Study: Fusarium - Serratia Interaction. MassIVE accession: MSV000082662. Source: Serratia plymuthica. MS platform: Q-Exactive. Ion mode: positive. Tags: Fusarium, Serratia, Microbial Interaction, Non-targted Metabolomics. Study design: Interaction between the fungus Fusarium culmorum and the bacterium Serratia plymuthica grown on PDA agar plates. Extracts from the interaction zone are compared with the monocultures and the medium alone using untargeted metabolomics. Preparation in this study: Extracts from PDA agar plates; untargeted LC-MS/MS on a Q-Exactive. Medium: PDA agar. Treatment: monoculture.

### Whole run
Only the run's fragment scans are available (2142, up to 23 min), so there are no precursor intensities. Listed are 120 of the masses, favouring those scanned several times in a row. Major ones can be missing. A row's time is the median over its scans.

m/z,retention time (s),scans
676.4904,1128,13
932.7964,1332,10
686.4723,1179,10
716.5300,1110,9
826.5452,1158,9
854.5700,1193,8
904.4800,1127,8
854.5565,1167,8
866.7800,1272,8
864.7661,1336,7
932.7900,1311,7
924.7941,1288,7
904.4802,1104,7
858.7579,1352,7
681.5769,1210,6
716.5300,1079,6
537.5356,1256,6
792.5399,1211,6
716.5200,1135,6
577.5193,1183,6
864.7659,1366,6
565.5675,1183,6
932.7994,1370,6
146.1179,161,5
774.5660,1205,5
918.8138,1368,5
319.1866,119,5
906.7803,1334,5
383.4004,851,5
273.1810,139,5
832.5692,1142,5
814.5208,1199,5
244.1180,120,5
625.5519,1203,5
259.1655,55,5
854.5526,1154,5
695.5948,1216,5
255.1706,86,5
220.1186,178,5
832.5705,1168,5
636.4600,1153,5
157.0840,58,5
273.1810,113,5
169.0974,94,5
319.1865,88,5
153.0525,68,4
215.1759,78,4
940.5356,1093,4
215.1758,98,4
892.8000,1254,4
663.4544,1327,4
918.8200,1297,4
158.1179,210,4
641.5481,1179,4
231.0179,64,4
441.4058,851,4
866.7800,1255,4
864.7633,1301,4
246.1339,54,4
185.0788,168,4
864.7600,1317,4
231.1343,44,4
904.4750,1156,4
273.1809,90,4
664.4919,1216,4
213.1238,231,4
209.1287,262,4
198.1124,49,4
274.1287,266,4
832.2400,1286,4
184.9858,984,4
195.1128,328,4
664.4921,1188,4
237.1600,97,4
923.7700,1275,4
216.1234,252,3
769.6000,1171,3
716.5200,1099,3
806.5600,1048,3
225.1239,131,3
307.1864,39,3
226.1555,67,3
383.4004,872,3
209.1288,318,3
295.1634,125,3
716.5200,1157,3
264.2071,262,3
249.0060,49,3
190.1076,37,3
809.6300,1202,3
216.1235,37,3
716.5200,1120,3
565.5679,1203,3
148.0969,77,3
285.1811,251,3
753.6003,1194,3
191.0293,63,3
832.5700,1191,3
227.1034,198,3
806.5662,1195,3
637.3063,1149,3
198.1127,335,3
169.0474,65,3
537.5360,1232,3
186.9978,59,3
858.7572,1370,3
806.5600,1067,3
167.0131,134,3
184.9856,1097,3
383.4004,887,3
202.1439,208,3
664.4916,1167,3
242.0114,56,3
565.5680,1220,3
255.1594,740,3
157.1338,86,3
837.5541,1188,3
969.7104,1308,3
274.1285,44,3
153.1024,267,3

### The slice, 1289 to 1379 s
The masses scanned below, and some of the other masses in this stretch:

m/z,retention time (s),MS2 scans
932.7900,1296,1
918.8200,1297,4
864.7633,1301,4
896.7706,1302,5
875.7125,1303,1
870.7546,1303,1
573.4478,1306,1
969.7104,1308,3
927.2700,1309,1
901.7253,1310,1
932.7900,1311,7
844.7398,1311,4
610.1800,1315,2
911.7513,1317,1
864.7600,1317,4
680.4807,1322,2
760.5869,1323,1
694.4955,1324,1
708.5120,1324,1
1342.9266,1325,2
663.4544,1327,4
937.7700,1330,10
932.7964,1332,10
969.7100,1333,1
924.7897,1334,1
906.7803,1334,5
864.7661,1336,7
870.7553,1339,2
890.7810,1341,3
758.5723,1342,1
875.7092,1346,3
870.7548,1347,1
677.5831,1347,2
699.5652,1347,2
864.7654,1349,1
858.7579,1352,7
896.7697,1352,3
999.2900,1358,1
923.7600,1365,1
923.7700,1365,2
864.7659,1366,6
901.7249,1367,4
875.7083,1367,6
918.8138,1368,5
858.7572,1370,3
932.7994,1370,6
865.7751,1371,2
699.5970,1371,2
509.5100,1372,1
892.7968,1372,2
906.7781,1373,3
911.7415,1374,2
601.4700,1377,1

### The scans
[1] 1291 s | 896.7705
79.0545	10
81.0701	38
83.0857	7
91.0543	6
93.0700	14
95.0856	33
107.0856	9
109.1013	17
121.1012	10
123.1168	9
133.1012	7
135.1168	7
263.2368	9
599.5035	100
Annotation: Lipid: TG 54:6 (C57H98O6, [M+NH4]+).
Assigned peaks: m/z 79.0545 C6H7+ | m/z 81.0701 C6H9+ | m/z 83.0857 C6H11+ | m/z 91.0543 C7H7+ | m/z 93.0700 C7H9+ | m/z 95.0856 C7H11+ | m/z 107.0856 C8H11+ | m/z 109.1013 C8H13+ | m/z 121.1012 C9H13+ | m/z 123.1168 C9H15+ | m/z 133.1012 C10H13+ | m/z 135.1168 C10H15+ | m/z 263.2368 C18H31O+ | m/z 599.5035 C39H67O4+

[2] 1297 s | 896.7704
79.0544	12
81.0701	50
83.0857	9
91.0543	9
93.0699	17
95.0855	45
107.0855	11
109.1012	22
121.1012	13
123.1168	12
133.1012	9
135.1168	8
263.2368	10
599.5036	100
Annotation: [M+NH4]+ of TG 54:6, C57H98O6 (rule-based lipid annotation).
Assigned peaks: m/z 79.0544 C6H7+ | m/z 81.0701 C6H9+ | m/z 83.0857 C6H11+ | m/z 91.0543 C7H7+ | m/z 93.0699 C7H9+ | m/z 95.0855 C7H11+ | m/z 107.0855 C8H11+ | m/z 109.1012 C8H13+ | m/z 121.1012 C9H13+ | m/z 123.1168 C9H15+ | m/z 133.1012 C10H13+ | m/z 135.1168 C10H15+ | m/z 263.2368 C18H31O+ | m/z 599.5036 C39H67O4+

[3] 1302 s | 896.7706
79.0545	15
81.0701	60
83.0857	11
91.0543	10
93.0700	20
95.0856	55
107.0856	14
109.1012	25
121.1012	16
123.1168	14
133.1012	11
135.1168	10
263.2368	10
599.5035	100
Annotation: Level 3: TG 54:6 | C57H98O6 | [M+NH4]+. Sum composition; the individual chains are not resolved.
Assigned peaks: m/z 79.0545 C6H7+ | m/z 81.0701 C6H9+ | m/z 83.0857 C6H11+ | m/z 91.0543 C7H7+ | m/z 93.0700 C7H9+ | m/z 95.0856 C7H11+ | m/z 107.0856 C8H11+ | m/z 109.1012 C8H13+ | m/z 121.1012 C9H13+ | m/z 123.1168 C9H15+ | m/z 133.1012 C10H13+ | m/z 135.1168 C10H15+ | m/z 263.2368 C18H31O+ | m/z 599.5035 C39H67O4+

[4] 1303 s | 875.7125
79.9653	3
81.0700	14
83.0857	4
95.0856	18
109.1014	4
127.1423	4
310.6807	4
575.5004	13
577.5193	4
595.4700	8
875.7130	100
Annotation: Ion C55H96NaO6+, likely [M+Na]+ of C55H96O6; structure open. Confidence 0.91.
Assigned peaks: m/z 81.0700 C6H9+ | m/z 83.0857 C6H11+ | m/z 95.0856 C7H11+ | m/z 109.1014 C8H13+ | m/z 575.5004 C35H68NaO4+ | m/z 875.7130 C55H96NaO6+ (precursor)

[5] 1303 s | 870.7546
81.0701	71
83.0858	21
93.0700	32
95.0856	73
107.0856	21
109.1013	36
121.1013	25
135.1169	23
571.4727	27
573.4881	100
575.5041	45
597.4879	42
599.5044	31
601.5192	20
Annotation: Lipid: TG 52:5 (C55H96O6, [M+NH4]+).
Assigned peaks: m/z 81.0701 C6H9+ | m/z 83.0858 C6H11+ | m/z 93.0700 C7H9+ | m/z 95.0856 C7H11+ | m/z 107.0856 C8H11+ | m/z 109.1013 C8H13+ | m/z 121.1013 C9H13+ | m/z 135.1169 C10H15+ | m/z 571.4727 C37H63O4+ | m/z 573.4881 C37H65O4+ | m/z 575.5041 C37H67O4+ | m/z 597.4879 C39H65O4+ | m/z 599.5044 C39H67O4+ | m/z 601.5192 C39H69O4+

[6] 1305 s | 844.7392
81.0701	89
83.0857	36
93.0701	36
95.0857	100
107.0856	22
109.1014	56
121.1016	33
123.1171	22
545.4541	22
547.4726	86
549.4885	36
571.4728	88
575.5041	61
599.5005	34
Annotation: [M+NH4]+ of TG 50:4, C53H94O6 (rule-based lipid annotation).
Assigned peaks: m/z 81.0701 C6H9+ | m/z 83.0857 C6H11+ | m/z 93.0701 C7H9+ | m/z 95.0857 C7H11+ | m/z 107.0856 C8H11+ | m/z 109.1014 C8H13+ | m/z 121.1016 C9H13+ | m/z 123.1171 C9H15+ | m/z 545.4541 C35H61O4+ | m/z 547.4726 C35H63O4+ | m/z 549.4885 C35H65O4+ | m/z 571.4728 C37H63O4+ | m/z 575.5041 C37H67O4+ | m/z 599.5005 C39H67O4+

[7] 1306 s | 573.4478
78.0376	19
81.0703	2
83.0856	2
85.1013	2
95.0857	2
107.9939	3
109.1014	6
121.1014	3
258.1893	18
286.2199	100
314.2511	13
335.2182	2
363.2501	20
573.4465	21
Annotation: Small ions: 109.1014 C8H13+. Candidate ion formulas, none certain: C32H65N2O2S2+ 0.10. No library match.

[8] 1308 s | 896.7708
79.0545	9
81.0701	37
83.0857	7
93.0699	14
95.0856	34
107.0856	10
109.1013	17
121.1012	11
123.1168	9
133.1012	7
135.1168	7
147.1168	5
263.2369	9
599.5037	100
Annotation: [M+NH4]+ of TG 54:6, C57H98O6 (rule-based lipid annotation).
Assigned peaks: m/z 79.0545 C6H7+ | m/z 81.0701 C6H9+ | m/z 83.0857 C6H11+ | m/z 93.0699 C7H9+ | m/z 95.0856 C7H11+ | m/z 107.0856 C8H11+ | m/z 109.1013 C8H13+ | m/z 121.1012 C9H13+ | m/z 123.1168 C9H15+ | m/z 133.1012 C10H13+ | m/z 135.1168 C10H15+ | m/z 147.1168 C11H15+ | m/z 263.2369 C18H31O+ | m/z 599.5037 C39H67O4+

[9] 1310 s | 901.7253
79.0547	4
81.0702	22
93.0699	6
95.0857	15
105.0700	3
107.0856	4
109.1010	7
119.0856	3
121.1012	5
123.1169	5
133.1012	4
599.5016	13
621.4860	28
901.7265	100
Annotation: Best ion formula, uncertain: C57H98NaO6+.
Assigned peaks: m/z 79.0547 C6H7+ | m/z 81.0702 C6H9+ | m/z 93.0699 C7H9+ | m/z 95.0857 C7H11+ | m/z 105.0700 C8H9+ | m/z 107.0856 C8H11+ | m/z 109.1010 C8H13+ | m/z 119.0856 C9H11+ | m/z 121.1012 C9H13+ | m/z 123.1169 C9H15+ | m/z 133.1012 C10H13+ | m/z 901.7265 C57H98NaO6+ (precursor)

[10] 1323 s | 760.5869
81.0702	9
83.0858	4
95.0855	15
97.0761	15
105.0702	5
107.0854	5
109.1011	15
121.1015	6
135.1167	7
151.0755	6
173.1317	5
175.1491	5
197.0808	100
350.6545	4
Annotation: Small ions: 135.1167 C10H15+, 121.1015 C9H13+, 109.1011 C8H13+, 107.0854 C8H11+, 105.0702 C8H9+, 97.0761 C5H9N2+, 95.0855 C7H11+, 81.0702 C6H9+. No formula scored well. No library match.

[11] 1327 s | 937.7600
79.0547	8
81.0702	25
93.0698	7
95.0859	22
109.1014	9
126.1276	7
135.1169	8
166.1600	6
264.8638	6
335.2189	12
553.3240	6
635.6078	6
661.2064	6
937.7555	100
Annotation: Small ions: 166.1600 C11H20N+, 135.1169 C10H15+, 126.1276 C8H16N+, 109.1014 C8H13+, 95.0859 C7H11+, 93.0698 C7H9+, 81.0702 C6H9+, 79.0547 C6H7+. No formula scored well. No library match.

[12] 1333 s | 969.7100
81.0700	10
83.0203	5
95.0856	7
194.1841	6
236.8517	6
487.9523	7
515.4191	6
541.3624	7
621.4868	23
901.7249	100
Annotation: Small ions: 95.0856 C7H11+, 81.0700 C6H9+. No formula scored well. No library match.

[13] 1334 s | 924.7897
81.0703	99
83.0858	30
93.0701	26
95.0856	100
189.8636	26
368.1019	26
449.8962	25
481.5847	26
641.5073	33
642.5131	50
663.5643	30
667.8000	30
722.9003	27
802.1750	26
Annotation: Small ions: 95.0856 C7H11+, 93.0701 C7H9+, 83.0858 C6H11+, 81.0703 C6H9+. No formula scored well. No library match.

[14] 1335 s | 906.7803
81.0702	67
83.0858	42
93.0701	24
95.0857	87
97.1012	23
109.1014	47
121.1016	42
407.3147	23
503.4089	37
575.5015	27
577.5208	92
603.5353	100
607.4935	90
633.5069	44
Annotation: Best ion formula, uncertain: C55H104NO8+.
Assigned peaks: m/z 81.0702 C6H9+ | m/z 83.0858 C6H11+ | m/z 93.0701 C7H9+ | m/z 95.0857 C7H11+ | m/z 97.1012 C7H13+ | m/z 109.1014 C8H13+ | m/z 121.1016 C9H13+ | m/z 407.3147 C25H43O4+ | m/z 503.4089 C32H55O4+ | m/z 575.5015 C37H67O4+ | m/z 577.5208 C37H69O4+ | m/z 603.5353 C39H71O4+ | m/z 607.4935 C37H67O6+ | m/z 633.5069 C39H69O6+

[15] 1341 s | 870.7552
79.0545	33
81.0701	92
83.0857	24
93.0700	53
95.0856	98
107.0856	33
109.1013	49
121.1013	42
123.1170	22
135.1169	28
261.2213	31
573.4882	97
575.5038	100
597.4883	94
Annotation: Level 3: TG 52:5 | C55H96O6 | [M+NH4]+.
Assigned peaks: m/z 79.0545 C6H7+ | m/z 81.0701 C6H9+ | m/z 83.0857 C6H11+ | m/z 93.0700 C7H9+ | m/z 95.0856 C7H11+ | m/z 107.0856 C8H11+ | m/z 109.1013 C8H13+ | m/z 121.1013 C9H13+ | m/z 123.1170 C9H15+ | m/z 135.1169 C10H15+ | m/z 261.2213 C18H29O+ | m/z 573.4882 C37H65O4+ | m/z 575.5038 C37H67O4+ | m/z 597.4883 C39H65O4+

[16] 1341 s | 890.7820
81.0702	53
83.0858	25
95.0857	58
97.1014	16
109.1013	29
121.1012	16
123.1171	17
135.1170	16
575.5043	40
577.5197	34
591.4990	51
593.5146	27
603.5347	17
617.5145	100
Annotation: Best ion formula, uncertain: C55H104NO7+.
Assigned peaks: m/z 81.0702 C6H9+ | m/z 83.0858 C6H11+ | m/z 95.0857 C7H11+ | m/z 97.1014 C7H13+ | m/z 109.1013 C8H13+ | m/z 121.1012 C9H13+ | m/z 123.1171 C9H15+ | m/z 135.1170 C10H15+ | m/z 575.5043 C37H67O4+ | m/z 577.5197 C37H69O4+ | m/z 591.4990 C37H67O5+ | m/z 593.5146 C37H69O5+ | m/z 603.5347 C39H71O4+ | m/z 617.5145 C39H69O5+

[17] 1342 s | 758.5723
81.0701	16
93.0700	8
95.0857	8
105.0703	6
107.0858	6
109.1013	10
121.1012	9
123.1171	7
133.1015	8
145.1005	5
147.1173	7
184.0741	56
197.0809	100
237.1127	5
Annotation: Fragments are those of a phosphatidylcholine. Mass fits PC 34:2, C42H80NO8P, as [M+H]+.
Assigned peaks: m/z 81.0701 C6H9+ | m/z 93.0700 C7H9+ | m/z 95.0857 C7H11+ | m/z 105.0703 C8H9+ | m/z 107.0858 C8H11+ | m/z 109.1013 C8H13+ | m/z 121.1012 C9H13+ | m/z 123.1171 C9H15+ | m/z 133.1015 C10H13+ | m/z 145.1005 C11H13+ | m/z 147.1173 C11H15+ | m/z 184.0741 C5H15NO4P+ | m/z 197.0809 C10H13O4+ | m/z 237.1127 C13H17O4+

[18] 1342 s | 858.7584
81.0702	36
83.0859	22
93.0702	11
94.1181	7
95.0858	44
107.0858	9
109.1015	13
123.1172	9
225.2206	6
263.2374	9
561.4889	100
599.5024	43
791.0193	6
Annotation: triacylglycerol; TG 51:4; C54H96O6; [M+NH4]+.
Assigned peaks: m/z 81.0702 C6H9+ | m/z 83.0859 C6H11+ | m/z 93.0702 C7H9+ | m/z 95.0858 C7H11+ | m/z 107.0858 C8H11+ | m/z 109.1015 C8H13+ | m/z 123.1172 C9H15+ | m/z 225.2206 C15H29O+ | m/z 263.2374 C18H31O+ | m/z 561.4889 C36H65O4+ | m/z 599.5024 C39H67O4+

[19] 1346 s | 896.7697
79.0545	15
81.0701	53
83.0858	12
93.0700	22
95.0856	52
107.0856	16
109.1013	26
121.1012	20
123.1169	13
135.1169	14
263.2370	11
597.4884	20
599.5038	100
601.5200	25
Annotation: triacylglycerol; TG 54:6; C57H98O6; [M+NH4]+.
Assigned peaks: m/z 79.0545 C6H7+ | m/z 81.0701 C6H9+ | m/z 83.0858 C6H11+ | m/z 93.0700 C7H9+ | m/z 95.0856 C7H11+ | m/z 107.0856 C8H11+ | m/z 109.1013 C8H13+ | m/z 121.1012 C9H13+ | m/z 123.1169 C9H15+ | m/z 135.1169 C10H15+ | m/z 263.2370 C18H31O+ | m/z 597.4884 C39H65O4+ | m/z 599.5038 C39H67O4+ | m/z 601.5200 C39H69O4+

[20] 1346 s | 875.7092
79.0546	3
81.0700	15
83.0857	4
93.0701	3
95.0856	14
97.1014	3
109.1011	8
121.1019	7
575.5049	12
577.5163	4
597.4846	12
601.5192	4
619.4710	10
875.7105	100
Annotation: Ion C55H96NaO6+, likely [M+Na]+ of C55H96O6; structure open. Confidence 0.95.
Assigned peaks: m/z 79.0546 C6H7+ | m/z 81.0700 C6H9+ | m/z 83.0857 C6H11+ | m/z 93.0701 C7H9+ | m/z 95.0856 C7H11+ | m/z 97.1014 C7H13+ | m/z 109.1011 C8H13+ | m/z 121.1019 C9H13+ | m/z 597.4846 C37H66NaO4+ | m/z 619.4710 C39H64NaO4+ | m/z 875.7105 C55H96NaO6+ (precursor)

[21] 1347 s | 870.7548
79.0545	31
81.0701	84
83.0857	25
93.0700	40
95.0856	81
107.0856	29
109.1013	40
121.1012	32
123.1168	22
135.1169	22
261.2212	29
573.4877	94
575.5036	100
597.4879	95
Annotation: Level 3: TG 52:5 | C55H96O6 | [M+NH4]+.
Assigned peaks: m/z 79.0545 C6H7+ | m/z 81.0701 C6H9+ | m/z 83.0857 C6H11+ | m/z 93.0700 C7H9+ | m/z 95.0856 C7H11+ | m/z 107.0856 C8H11+ | m/z 109.1013 C8H13+ | m/z 121.1012 C9H13+ | m/z 123.1168 C9H15+ | m/z 135.1169 C10H15+ | m/z 261.2212 C18H29O+ | m/z 573.4877 C37H65O4+ | m/z 575.5036 C37H67O4+ | m/z 597.4879 C39H65O4+

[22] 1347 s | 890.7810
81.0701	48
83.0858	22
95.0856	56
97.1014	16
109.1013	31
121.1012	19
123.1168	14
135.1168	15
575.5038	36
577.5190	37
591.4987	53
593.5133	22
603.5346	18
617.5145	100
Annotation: Best ion formula, uncertain: C55H104NO7+.
Assigned peaks: m/z 81.0701 C6H9+ | m/z 83.0858 C6H11+ | m/z 95.0856 C7H11+ | m/z 97.1014 C7H13+ | m/z 109.1013 C8H13+ | m/z 121.1012 C9H13+ | m/z 123.1168 C9H15+ | m/z 135.1168 C10H15+ | m/z 575.5038 C37H67O4+ | m/z 577.5190 C37H69O4+ | m/z 591.4987 C37H67O5+ | m/z 593.5133 C37H69O5+ | m/z 603.5346 C39H71O4+ | m/z 617.5145 C39H69O5+

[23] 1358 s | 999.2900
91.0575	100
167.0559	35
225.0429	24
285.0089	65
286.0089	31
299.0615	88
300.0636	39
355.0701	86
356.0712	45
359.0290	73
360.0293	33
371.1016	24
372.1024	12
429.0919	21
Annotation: Likely siloxane background ion. Confidence 0.95.

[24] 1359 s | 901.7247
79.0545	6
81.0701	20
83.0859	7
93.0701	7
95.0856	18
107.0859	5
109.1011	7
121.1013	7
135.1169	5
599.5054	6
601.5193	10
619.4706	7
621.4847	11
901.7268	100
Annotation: Ion C57H98NaO6+, likely [M+Na]+ of C57H98O6; structure open. Confidence 0.94. Likely class: Glycerolipids.
Assigned peaks: m/z 79.0545 C6H7+ | m/z 81.0701 C6H9+ | m/z 83.0859 C6H11+ | m/z 93.0701 C7H9+ | m/z 95.0856 C7H11+ | m/z 107.0859 C8H11+ | m/z 109.1011 C8H13+ | m/z 121.1013 C9H13+ | m/z 135.1169 C10H15+ | m/z 599.5054 C39H67O4+ | m/z 901.7268 C57H98NaO6+ (precursor)

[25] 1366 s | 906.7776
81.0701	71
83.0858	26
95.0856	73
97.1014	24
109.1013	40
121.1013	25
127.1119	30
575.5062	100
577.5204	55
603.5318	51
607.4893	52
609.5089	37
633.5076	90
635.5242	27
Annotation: C55H104NO8+ fits the precursor's mass; [M+NH4]+ of C55H100O8. Structure not assigned.
Assigned peaks: m/z 81.0701 C6H9+ | m/z 83.0858 C6H11+ | m/z 95.0856 C7H11+ | m/z 97.1014 C7H13+ | m/z 109.1013 C8H13+ | m/z 121.1013 C9H13+ | m/z 127.1119 C8H15O+ | m/z 575.5062 C37H67O4+ | m/z 577.5204 C37H69O4+ | m/z 603.5318 C39H71O4+ | m/z 609.5089 C37H69O6+ | m/z 633.5076 C39H69O6+ | m/z 635.5242 C39H71O6+

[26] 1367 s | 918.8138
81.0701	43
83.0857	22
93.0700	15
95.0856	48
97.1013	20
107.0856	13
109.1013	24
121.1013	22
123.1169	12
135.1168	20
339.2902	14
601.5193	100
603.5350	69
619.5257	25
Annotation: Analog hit: TG 54:4 | [M+NH4]+ | delta +18.0106 | +H2O. Ion formula C57H108NO7+. The scaffold is a hypothesis.
Assigned peaks: m/z 93.0700 C7H9+ | m/z 95.0856 C7H11+ | m/z 97.1013 C7H13+ | m/z 107.0856 C8H11+ | m/z 109.1013 C8H13+ | m/z 121.1013 C9H13+ | m/z 123.1169 C9H15+ | m/z 135.1168 C10H15+ | m/z 339.2902 C21H39O3+ | m/z 601.5193 C39H69O4+ | m/z 603.5350 C39H71O4+

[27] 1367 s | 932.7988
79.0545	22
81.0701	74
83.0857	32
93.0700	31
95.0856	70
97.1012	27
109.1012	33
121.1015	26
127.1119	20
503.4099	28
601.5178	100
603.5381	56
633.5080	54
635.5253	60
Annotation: Small ions: 121.1015 C9H13+, 109.1012 C8H13+, 97.1012 C7H13+, 95.0856 C7H11+, 93.0700 C7H9+, 83.0857 C6H11+, 81.0701 C6H9+, 79.0545 C6H7+. No formula scored well. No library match.

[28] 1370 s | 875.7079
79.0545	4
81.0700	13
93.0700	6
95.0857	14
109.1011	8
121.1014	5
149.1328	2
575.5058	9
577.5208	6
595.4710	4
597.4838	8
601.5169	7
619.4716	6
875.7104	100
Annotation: Ion C55H96NaO6+, likely [M+Na]+ of C55H96O6; structure open. Confidence 0.96. Likely class: Glycerolipids.
Assigned peaks: m/z 79.0545 C6H7+ | m/z 81.0700 C6H9+ | m/z 93.0700 C7H9+ | m/z 95.0857 C7H11+ | m/z 109.1011 C8H13+ | m/z 121.1014 C9H13+ | m/z 149.1328 C11H17+ | m/z 575.5058 C37H67O4+ | m/z 597.4838 C37H66NaO4+ | m/z 619.4716 C39H64NaO4+ | m/z 875.7104 C55H96NaO6+ (precursor)

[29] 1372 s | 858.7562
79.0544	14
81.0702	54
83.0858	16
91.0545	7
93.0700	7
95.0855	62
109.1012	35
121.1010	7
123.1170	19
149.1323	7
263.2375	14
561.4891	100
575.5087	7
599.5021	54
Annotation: triacylglycerol; TG 51:4; C54H96O6; [M+NH4]+.
Assigned peaks: m/z 79.0544 C6H7+ | m/z 81.0702 C6H9+ | m/z 83.0858 C6H11+ | m/z 91.0545 C7H7+ | m/z 93.0700 C7H9+ | m/z 95.0855 C7H11+ | m/z 109.1012 C8H13+ | m/z 121.1010 C9H13+ | m/z 123.1170 C9H15+ | m/z 149.1323 C11H17+ | m/z 263.2375 C18H31O+ | m/z 561.4891 C36H65O4+ | m/z 599.5021 C39H67O4+

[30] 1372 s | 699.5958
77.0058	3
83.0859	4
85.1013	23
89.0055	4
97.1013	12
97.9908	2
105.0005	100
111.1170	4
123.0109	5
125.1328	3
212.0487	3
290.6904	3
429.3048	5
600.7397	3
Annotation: Best ion formula, uncertain: C42H83O5S+. Confidence 0.58.
Assigned peaks: m/z 83.0859 C6H11+ | m/z 85.1013 C6H13+ | m/z 89.0055 C3H5OS+ | m/z 97.1013 C7H13+ | m/z 105.0005 C3H5O2S+ | m/z 123.0109 C3H7O3S+ | m/z 429.3048 C24H45O4S+
Structure candidates for C42H82O5S [M+H]+, most likely first: octadecyl 3-(3-octadecoxy-3-oxopropyl)sulfinylpropanoate, CCCCCCCCCCCCCCCCCCOC(=O)CCS(=O)CCC(=O)OCCCCCCCCCCCCCCCCCC, p=23% | CC(C)CCCCCCCCCCCCCCCOC(=O)CC[S+]([O-])CCC(=O)OCCCCCCCCCCCCCCCC(C)C (in silico), p=3% | something else, p=74%

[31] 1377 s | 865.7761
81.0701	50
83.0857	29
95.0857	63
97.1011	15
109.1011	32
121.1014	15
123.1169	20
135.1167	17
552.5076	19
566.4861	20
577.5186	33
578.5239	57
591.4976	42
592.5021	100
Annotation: Small ions: 135.1167 C10H15+, 123.1169 C9H15+, 121.1014 C9H13+, 109.1011 C8H13+, 97.1011 C7H13+, 95.0857 C7H11+, 83.0857 C6H11+, 81.0701 C6H9+. No formula scored well. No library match.

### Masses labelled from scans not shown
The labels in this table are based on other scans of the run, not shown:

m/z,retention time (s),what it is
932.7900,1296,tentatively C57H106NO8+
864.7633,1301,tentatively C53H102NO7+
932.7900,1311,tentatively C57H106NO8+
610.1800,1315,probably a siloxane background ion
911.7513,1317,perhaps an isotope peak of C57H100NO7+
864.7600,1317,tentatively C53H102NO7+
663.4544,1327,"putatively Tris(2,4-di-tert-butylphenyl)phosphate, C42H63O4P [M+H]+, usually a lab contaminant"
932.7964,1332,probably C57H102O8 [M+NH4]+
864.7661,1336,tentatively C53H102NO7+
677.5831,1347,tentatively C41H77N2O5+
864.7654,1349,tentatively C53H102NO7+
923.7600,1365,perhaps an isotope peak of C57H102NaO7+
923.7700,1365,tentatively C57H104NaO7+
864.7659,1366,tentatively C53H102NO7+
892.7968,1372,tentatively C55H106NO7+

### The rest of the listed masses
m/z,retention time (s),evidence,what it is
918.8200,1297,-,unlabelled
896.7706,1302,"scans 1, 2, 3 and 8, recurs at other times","TG 54:6, C57H98O6 [M+NH4]+ (perhaps background, or a peak's tail)"
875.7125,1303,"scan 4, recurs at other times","probably C55H96O6 [M+Na]+ (perhaps background, or a peak's tail)"
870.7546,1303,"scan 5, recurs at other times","TG 52:5, C55H96O6 [M+NH4]+ (perhaps background, or a peak's tail)"
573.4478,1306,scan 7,unlabelled
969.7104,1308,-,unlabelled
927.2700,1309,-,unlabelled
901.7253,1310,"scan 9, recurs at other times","tentatively C57H98NaO6+ (perhaps background, or a peak's tail)"
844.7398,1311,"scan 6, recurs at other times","TG 50:4, C53H94O6 [M+NH4]+ (perhaps background, or a peak's tail)"
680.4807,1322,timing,"probably [M+NH4]+ of the molecule that gives 663.4544 (putatively Tris(2,4-di-tert-butylphenyl)phosphate), usually a lab contaminant"
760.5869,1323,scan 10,unlabelled
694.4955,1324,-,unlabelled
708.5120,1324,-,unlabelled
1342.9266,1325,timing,"probably [2M+NH4]+ of the molecule that gives 663.4544 (putatively Tris(2,4-di-tert-butylphenyl)phosphate), usually a lab contaminant"
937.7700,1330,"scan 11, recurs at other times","unlabelled (perhaps background, or a peak's tail)"
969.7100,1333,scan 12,unlabelled
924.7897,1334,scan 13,unlabelled
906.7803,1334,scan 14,tentatively C55H104NO8+
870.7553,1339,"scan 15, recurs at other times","TG 52:5, C55H96O6 [M+NH4]+ (perhaps background, or a peak's tail)"
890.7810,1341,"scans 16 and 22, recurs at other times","tentatively C55H104NO7+ (perhaps background, or a peak's tail)"
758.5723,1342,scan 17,"PC 34:2, C42H80NO8P [M+H]+"
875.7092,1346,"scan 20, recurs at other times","probably C55H96O6 [M+Na]+ (perhaps background, or a peak's tail)"
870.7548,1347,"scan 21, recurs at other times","TG 52:5, C55H96O6 [M+NH4]+ (perhaps background, or a peak's tail)"
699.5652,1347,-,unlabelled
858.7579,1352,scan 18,"TG 51:4, C54H96O6 [M+NH4]+"
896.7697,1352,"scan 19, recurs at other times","TG 54:6, C57H98O6 [M+NH4]+ (perhaps background, or a peak's tail)"
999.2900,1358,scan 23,probably a siloxane background ion
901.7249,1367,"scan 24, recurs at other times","probably C57H98O6 [M+Na]+ (perhaps background, or a peak's tail)"
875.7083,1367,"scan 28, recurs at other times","probably C55H96O6 [M+Na]+ (perhaps background, or a peak's tail)"
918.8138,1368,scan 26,C57H108NO7+
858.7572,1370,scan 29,"TG 51:4, C54H96O6 [M+NH4]+"
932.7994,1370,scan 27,unlabelled
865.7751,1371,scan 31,unlabelled
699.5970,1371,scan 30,tentatively C42H83O5S+
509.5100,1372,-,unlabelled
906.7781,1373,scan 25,probably C55H100O8 [M+NH4]+
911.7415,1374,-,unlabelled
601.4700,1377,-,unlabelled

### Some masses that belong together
- At 1327 s, 3 masses probably come from one molecule, putatively Tris(2,4-di-tert-butylphenyl)phosphate (C42H63O4P), usually a lab contaminant: 663.4544 [M+H]+, 680.4807 [M+NH4]+ and 1342.9266 [2M+NH4]+.